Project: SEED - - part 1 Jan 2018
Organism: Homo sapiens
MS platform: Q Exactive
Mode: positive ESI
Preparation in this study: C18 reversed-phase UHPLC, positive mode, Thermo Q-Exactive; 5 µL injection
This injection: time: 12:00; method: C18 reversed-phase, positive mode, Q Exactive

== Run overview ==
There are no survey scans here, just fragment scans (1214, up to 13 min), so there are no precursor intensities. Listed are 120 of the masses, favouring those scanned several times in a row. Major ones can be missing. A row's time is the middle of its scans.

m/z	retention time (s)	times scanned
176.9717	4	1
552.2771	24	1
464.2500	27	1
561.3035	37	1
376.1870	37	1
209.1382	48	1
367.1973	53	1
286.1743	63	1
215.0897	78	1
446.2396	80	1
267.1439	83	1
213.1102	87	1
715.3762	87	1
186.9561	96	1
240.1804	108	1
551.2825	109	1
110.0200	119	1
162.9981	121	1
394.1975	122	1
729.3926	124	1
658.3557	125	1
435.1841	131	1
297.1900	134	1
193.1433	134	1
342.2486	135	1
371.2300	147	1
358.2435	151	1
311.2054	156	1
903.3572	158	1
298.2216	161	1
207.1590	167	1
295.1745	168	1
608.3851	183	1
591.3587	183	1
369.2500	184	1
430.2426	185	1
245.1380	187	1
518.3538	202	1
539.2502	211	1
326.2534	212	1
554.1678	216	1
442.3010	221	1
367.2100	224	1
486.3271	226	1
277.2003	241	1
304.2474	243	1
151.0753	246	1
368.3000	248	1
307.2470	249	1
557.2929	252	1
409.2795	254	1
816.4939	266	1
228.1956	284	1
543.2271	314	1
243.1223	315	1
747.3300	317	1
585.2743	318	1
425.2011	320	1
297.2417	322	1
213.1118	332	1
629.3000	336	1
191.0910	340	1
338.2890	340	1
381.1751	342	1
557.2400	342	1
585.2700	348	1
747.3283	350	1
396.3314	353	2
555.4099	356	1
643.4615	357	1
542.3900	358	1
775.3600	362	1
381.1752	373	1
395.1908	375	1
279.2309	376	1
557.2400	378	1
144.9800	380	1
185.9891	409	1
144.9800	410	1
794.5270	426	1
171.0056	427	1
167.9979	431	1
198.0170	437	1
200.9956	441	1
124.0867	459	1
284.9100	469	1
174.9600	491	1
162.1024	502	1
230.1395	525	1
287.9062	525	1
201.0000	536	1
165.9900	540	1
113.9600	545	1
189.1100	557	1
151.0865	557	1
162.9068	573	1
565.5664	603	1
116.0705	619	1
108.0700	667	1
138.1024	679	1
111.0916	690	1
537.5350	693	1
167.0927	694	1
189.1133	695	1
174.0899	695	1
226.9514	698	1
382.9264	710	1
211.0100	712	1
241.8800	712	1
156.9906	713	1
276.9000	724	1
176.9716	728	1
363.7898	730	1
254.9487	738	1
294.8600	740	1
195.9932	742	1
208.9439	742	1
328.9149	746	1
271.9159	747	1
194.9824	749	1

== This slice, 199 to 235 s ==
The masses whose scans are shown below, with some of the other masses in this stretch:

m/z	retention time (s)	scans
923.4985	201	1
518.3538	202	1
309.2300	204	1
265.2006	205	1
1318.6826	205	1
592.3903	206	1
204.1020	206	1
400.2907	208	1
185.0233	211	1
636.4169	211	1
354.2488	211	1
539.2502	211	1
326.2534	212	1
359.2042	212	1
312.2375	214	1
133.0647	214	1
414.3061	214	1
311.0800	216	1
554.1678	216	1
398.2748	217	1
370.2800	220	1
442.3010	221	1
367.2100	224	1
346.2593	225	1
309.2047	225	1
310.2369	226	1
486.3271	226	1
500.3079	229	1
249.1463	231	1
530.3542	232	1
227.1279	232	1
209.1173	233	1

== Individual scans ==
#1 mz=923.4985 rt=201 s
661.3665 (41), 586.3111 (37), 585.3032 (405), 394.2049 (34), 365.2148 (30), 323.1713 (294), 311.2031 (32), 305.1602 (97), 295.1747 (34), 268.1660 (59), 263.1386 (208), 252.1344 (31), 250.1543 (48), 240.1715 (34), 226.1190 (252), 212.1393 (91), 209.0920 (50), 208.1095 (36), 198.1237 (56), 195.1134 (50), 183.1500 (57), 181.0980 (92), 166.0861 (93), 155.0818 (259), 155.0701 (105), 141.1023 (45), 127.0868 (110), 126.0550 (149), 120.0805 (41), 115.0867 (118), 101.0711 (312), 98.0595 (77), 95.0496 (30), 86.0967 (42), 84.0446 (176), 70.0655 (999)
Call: Ion C45H67N10O11+, likely [M+H]+ of C45H66N10O11; structure open. (p = 0.85). Class: Polypeptides.
Annotated peaks:
  268.1660: C13H22N3O3+
  263.1386: C14H19N2O3+
  250.1543: C13H20N3O2+
  226.1190: C10H16N3O3+
  212.1393: C10H18N3O2+
  209.0920: C10H13N2O3+
  198.1237: C9H16N3O2+
  195.1134: C10H15N2O2+
  183.1500: C10H19N2O+
  181.0980: C9H13N2O2+
  166.0861: C9H12NO2+
  155.0818: C7H11N2O2+
  155.0701: C8H11O3+
  141.1023: C7H13N2O+
  127.0868: C6H11N2O+
  126.0550: C6H8NO2+
  120.0805: C8H10N+
  115.0867: C5H11N2O+
  101.0711: C4H9N2O+
  98.0595: C5H8NO+
  86.0967: C5H12N+
  84.0446: C4H6NO+
  70.0655: C4H8N+

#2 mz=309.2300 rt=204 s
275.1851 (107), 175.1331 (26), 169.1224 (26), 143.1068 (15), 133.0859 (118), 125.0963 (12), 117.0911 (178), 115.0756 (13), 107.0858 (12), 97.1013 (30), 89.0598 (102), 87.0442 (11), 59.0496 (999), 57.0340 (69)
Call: By mass alone: 117.0911 C6H13O2+, 89.0598 C4H9O2+, 59.0496 C3H7O+, 57.0340 C3H5O+.

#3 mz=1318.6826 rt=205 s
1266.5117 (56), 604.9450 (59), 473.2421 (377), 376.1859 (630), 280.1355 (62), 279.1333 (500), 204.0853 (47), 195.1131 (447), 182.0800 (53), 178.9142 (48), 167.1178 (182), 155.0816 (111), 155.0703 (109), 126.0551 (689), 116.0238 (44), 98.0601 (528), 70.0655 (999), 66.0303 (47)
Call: By mass alone: 167.1178 C9H15N2O+, 155.0816 C7H11N2O2+, 155.0703 C8H11O3+, 126.0551 C6H8NO2+, 98.0601 C5H8NO+, 70.0655 C4H8N+.

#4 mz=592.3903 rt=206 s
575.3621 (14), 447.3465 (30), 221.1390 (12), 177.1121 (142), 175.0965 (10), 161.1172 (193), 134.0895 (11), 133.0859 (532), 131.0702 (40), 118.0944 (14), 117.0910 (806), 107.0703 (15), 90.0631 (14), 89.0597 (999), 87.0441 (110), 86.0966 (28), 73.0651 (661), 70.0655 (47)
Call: [M+NH4]+ of C26H54O13; best candidate, uncertain: CCOCCOCCOCCOCCOCCOCCOCCOCCOCCOCCOCCOCCO. (p = 0.62).
Structure candidates for C26H54O13 [M+NH4]+, most likely first:
  CCOCCOCCOCCOCCOCCOCCOCCOCCOCCOCCOCCOCCO: 0.62
  none of these: 0.38
Annotated peaks:
  177.1121: C8H17O4+
  161.1172: C8H17O3+
  133.0859: C6H13O3+
  131.0702: C6H11O3+
  117.0910: C6H13O2+
  89.0597: C4H9O2+
  87.0441: C4H7O2+
  73.0651: C4H9O+

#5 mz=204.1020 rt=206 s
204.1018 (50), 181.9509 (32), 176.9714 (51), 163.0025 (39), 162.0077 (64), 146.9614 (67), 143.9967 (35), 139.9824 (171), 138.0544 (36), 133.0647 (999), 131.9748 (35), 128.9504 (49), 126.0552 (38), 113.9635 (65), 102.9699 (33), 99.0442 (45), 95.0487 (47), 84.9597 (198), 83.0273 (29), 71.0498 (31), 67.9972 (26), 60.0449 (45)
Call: Tentative composition C12H14NO2+. (p = 0.81).
Annotated peaks:
  204.1018: precursor
  133.0647: C9H9O+
  99.0442: C5H7O2+
  95.0487: C6H7O+
  60.0449: C2H6NO+

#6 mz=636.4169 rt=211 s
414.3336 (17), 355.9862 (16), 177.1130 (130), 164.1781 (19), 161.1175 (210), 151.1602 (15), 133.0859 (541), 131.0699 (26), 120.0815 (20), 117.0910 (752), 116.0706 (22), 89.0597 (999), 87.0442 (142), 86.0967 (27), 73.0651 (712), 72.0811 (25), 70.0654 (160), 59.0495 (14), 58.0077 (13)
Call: [M+NH4]+ of C28H58O14; best candidate, uncertain: CCOCCOCCOCCOCCOCCOCCOCCOCCOCCOCCOCCOCCOCCO. (p = 0.68). Class: Organooxygen compounds.
Structure candidates for C28H58O14 [M+NH4]+, most likely first:
  CCOCCOCCOCCOCCOCCOCCOCCOCCOCCOCCOCCOCCOCCO: 0.68
  none of these: 0.32
Annotated peaks:
  177.1130: C8H17O4+
  161.1175: C8H17O3+
  133.0859: C6H13O3+
  117.0910: C6H13O2+
  89.0597: C4H9O2+
  87.0442: C4H7O2+
  73.0651: C4H9O+

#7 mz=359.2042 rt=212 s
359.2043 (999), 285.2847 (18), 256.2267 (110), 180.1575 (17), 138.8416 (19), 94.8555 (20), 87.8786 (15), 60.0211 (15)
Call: Composition C16H32NaO7+; not identified further. This ion alone may not settle the call.

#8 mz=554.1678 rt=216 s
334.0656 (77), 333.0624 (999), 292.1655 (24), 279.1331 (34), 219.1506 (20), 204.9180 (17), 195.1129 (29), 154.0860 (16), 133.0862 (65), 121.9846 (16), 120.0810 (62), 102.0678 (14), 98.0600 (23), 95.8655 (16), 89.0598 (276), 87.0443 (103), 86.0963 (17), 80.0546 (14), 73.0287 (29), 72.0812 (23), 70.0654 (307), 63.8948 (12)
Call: By mass alone: 133.0862 C6H13O3+, 120.0810 C8H10N+, 89.0598 C4H9O2+, 87.0443 C4H7O2+, 70.0654 C4H8N+.

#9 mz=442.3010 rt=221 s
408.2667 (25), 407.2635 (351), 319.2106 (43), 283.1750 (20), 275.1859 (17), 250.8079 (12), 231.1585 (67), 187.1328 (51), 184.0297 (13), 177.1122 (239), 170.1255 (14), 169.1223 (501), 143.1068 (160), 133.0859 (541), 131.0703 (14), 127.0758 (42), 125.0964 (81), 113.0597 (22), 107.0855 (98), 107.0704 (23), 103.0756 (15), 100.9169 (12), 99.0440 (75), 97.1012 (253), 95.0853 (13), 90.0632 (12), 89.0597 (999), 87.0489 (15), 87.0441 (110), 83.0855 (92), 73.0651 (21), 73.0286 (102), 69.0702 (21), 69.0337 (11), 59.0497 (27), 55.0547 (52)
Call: Ion C20H44NO9+, likely [M+NH4]+ of C20H40O9; structure open. (p = 0.95).
Annotated peaks:
  407.2635: C20H39O8+
  231.1585: C12H23O4+
  187.1328: C10H19O3+
  177.1122: C8H17O4+
  169.1223: C10H17O2+
  143.1068: C8H15O2+
  133.0859: C6H13O3+
  127.0758: C7H11O2+
  125.0964: C8H13O+
  107.0855: C8H11+
  99.0440: C5H7O2+
  97.1012: C7H13+
  89.0597: C4H9O2+
  87.0441: C4H7O2+
  83.0855: C6H11+
  73.0286: C3H5O2+
  55.0547: C4H7+

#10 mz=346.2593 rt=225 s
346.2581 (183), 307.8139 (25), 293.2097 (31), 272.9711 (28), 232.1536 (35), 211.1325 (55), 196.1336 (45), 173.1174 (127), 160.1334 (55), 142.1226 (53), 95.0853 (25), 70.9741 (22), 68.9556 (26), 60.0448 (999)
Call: Formula candidates: C18H36NO5+ 0.66. Assuming C18H36NO5+: peaks explained: 173.1174 C9H17O3+, 160.1334 C8H18NO2+, 142.1226 C8H16NO+, 60.0448 C2H6NO+.

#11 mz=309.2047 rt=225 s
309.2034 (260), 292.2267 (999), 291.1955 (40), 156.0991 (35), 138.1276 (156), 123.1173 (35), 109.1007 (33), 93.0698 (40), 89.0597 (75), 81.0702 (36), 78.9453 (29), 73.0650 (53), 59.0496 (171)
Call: By mass alone: 138.1276 C9H16N+, 89.0597 C4H9O2+, 73.0650 C4H9O+, 59.0496 C3H7O+.

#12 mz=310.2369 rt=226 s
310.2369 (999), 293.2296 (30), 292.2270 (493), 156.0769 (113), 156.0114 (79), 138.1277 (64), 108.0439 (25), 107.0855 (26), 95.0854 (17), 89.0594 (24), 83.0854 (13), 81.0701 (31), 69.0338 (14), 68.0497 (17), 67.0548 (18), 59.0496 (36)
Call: Composition C18H32NO3+; not identified further. This scan alone may not settle the call. (p = 0.91).
Annotated peaks:
  310.2369: precursor
  292.2270: C18H30NO2+
  138.1277: C9H16N+
  108.0439: C6H6NO+
  107.0855: C8H11+
  81.0701: C6H9+
  59.0496: C3H7O+

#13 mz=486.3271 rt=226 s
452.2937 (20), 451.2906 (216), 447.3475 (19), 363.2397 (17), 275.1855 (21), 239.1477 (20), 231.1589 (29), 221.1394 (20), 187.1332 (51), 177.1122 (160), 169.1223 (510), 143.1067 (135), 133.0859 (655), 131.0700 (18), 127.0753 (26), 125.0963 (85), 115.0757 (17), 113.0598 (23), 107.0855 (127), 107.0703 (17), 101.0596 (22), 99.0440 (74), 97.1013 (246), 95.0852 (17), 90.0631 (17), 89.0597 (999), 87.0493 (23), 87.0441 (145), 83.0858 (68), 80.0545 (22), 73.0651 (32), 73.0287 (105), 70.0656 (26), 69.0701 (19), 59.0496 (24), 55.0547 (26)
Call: Ion C22H48NO10+, likely [M+NH4]+ of C22H44O10; structure open. (p = 0.95).
Annotated peaks:
  451.2906: C22H43O9+
  187.1332: C10H19O3+
  177.1122: C8H17O4+
  169.1223: C10H17O2+
  143.1067: C8H15O2+
  133.0859: C6H13O3+
  125.0963: C8H13O+
  107.0855: C8H11+
  99.0440: C5H7O2+
  97.1013: C7H13+
  89.0597: C4H9O2+
  87.0441: C4H7O2+
  83.0858: C6H11+
  73.0287: C3H5O2+

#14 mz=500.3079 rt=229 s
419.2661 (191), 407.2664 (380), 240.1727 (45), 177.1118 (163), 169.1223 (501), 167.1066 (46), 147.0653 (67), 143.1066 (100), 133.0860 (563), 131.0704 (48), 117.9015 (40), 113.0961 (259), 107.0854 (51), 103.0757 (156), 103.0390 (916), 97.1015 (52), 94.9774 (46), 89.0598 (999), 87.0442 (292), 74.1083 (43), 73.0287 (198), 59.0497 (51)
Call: Ion C22H46NO11+, likely [M+NH4]+ of C22H42O11; structure open. (p = 0.97). Class: Carboxylic acids and derivatives.
Annotated peaks:
  177.1118: C8H17O4+
  169.1223: C10H17O2+
  167.1066: C10H15O2+
  147.0653: C6H11O4+
  143.1066: C8H15O2+
  133.0860: C6H13O3+
  131.0704: C6H11O3+
  113.0961: C7H13O+
  107.0854: C8H11+
  103.0757: C5H11O2+
  103.0390: C4H7O3+
  97.1015: C7H13+
  89.0598: C4H9O2+
  87.0442: C4H7O2+
  73.0287: C3H5O2+
  59.0497: C3H7O+

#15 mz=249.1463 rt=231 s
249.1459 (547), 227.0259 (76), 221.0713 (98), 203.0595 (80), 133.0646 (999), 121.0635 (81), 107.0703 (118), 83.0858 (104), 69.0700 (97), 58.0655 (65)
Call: Tentative composition C13H22NaO3+. This ion alone may not settle the call. (p = 0.67).
Annotated peaks:
  249.1459: precursor
  133.0646: C9H9O+
  107.0703: C4H11O3+
  83.0858: C6H11+
  69.0700: C5H9+

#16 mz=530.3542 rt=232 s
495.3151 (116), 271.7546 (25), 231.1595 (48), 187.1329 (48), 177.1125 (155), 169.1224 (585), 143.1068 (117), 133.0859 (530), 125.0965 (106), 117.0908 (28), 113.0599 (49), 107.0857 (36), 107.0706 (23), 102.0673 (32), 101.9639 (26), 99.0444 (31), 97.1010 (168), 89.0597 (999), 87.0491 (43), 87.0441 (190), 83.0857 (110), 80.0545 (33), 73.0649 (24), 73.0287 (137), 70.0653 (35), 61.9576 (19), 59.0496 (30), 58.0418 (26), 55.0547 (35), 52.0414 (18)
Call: Ion C24H52NO11+, likely [M+NH4]+ of C24H48O11; structure open. (p = 0.95).
Annotated peaks:
  495.3151: C24H47O10+
  231.1595: C12H23O4+
  187.1329: C10H19O3+
  177.1125: C8H17O4+
  169.1224: C10H17O2+
  143.1068: C8H15O2+
  133.0859: C6H13O3+
  125.0965: C8H13O+
  113.0599: C6H9O2+
  97.1010: C7H13+
  89.0597: C4H9O2+
  87.0441: C4H7O2+
  83.0857: C6H11+
  73.0287: C3H5O2+

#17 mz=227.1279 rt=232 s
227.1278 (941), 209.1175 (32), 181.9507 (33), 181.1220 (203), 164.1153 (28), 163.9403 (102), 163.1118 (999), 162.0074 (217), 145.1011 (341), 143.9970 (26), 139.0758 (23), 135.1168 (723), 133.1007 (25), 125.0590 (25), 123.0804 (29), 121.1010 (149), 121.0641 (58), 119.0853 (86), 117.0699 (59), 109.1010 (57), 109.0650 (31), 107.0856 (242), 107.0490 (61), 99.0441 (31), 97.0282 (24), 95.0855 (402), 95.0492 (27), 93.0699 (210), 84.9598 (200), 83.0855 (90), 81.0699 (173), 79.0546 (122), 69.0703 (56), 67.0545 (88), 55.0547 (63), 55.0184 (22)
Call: Composition C12H19O4+; not identified further. (p = 1.00).
Annotated peaks:
  227.1278: precursor
  181.1220: C11H17O2+
  163.1118: C11H15O+
  145.1011: C11H13+
  135.1168: C10H15+
  121.1010: C9H13+
  121.0641: C8H9O+
  119.0853: C9H11+
  117.0699: C9H9+
  109.1010: C8H13+
  107.0856: C8H11+
  107.0490: C7H7O+
  95.0855: C7H11+
  93.0699: C7H9+
  83.0855: C6H11+
  81.0699: C6H9+
  79.0546: C6H7+
  69.0703: C5H9+
  67.0545: C5H7+
  55.0547: C4H7+

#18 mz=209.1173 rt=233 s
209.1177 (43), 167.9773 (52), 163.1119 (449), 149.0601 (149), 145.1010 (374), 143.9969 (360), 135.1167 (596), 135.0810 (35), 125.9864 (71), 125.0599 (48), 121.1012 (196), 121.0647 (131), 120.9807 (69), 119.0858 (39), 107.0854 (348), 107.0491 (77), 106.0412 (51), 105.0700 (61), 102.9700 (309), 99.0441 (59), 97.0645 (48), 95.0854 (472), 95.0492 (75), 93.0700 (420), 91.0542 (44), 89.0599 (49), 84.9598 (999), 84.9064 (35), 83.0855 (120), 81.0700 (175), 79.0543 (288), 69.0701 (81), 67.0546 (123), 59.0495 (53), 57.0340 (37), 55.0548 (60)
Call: Composition C12H17O3+; not identified further. (p = 1.00).
Annotated peaks:
  209.1177: precursor
  163.1119: C11H15O+
  149.0601: C9H9O2+
  145.1010: C11H13+
  135.1167: C10H15+
  125.0599: C7H9O2+
  121.1012: C9H13+
  121.0647: C8H9O+
  107.0854: C8H11+
  107.0491: C7H7O+
  105.0700: C8H9+
  99.0441: C5H7O2+
  97.0645: C6H9O+
  95.0854: C7H11+
  95.0492: C6H7O+
  93.0700: C7H9+
  91.0542: C7H7+
  83.0855: C6H11+
  81.0700: C6H9+
  79.0543: C6H7+
  69.0701: C5H9+
  67.0546: C5H7+
  59.0495: C3H7O+
  55.0548: C4H7+

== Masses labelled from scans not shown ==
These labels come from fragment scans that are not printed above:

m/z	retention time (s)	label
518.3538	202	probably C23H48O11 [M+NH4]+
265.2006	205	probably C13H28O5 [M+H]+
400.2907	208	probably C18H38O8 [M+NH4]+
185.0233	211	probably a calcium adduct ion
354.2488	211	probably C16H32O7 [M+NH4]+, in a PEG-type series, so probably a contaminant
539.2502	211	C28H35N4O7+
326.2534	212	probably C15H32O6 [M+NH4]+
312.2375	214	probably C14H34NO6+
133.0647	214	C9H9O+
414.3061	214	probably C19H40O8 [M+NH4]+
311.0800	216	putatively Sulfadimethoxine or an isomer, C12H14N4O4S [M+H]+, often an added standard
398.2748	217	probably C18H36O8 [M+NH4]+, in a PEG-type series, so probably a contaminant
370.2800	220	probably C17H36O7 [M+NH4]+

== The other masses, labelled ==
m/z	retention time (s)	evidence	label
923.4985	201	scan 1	probably C45H66N10O11 [M+H]+
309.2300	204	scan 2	unknown
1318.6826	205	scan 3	unknown
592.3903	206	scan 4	tentatively CCOCCOCCOCCOCCOCCOCCOCCOCCOCCOCCOCCOCCO, C26H54O13 [M+NH4]+, usually a lab contaminant
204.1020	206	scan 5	tentatively C12H14NO2+
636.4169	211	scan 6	tentatively CCOCCOCCOCCOCCOCCOCCOCCOCCOCCOCCOCCOCCOCCO, C28H58O14 [M+NH4]+, usually a lab contaminant
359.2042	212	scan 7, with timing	probably [M+Na]+ of the molecule that gives 354.2488 (C16H32O7), in a PEG-type series, so probably a contaminant
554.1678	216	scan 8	unknown
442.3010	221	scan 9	probably C20H40O9 [M+NH4]+, in a PEG-type series, so probably a contaminant
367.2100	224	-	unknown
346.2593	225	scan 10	unknown
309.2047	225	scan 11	unknown
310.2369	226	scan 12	probably C18H32NO3+
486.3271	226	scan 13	probably C22H44O10 [M+NH4]+, in a PEG-type series, so probably a contaminant
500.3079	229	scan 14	probably C22H42O11 [M+NH4]+
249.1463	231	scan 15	tentatively C13H22NaO3+
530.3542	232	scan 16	probably C24H48O11 [M+NH4]+, in a PEG-type series, so probably a contaminant
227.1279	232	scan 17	C12H19O4+
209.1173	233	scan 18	C12H17O3+

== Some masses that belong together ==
- At 211 s, 2 masses probably come from one molecule, C16H32O7, in a PEG-type series, so probably a contaminant: 354.2488 [M+NH4]+ and 359.2042 [M+Na]+.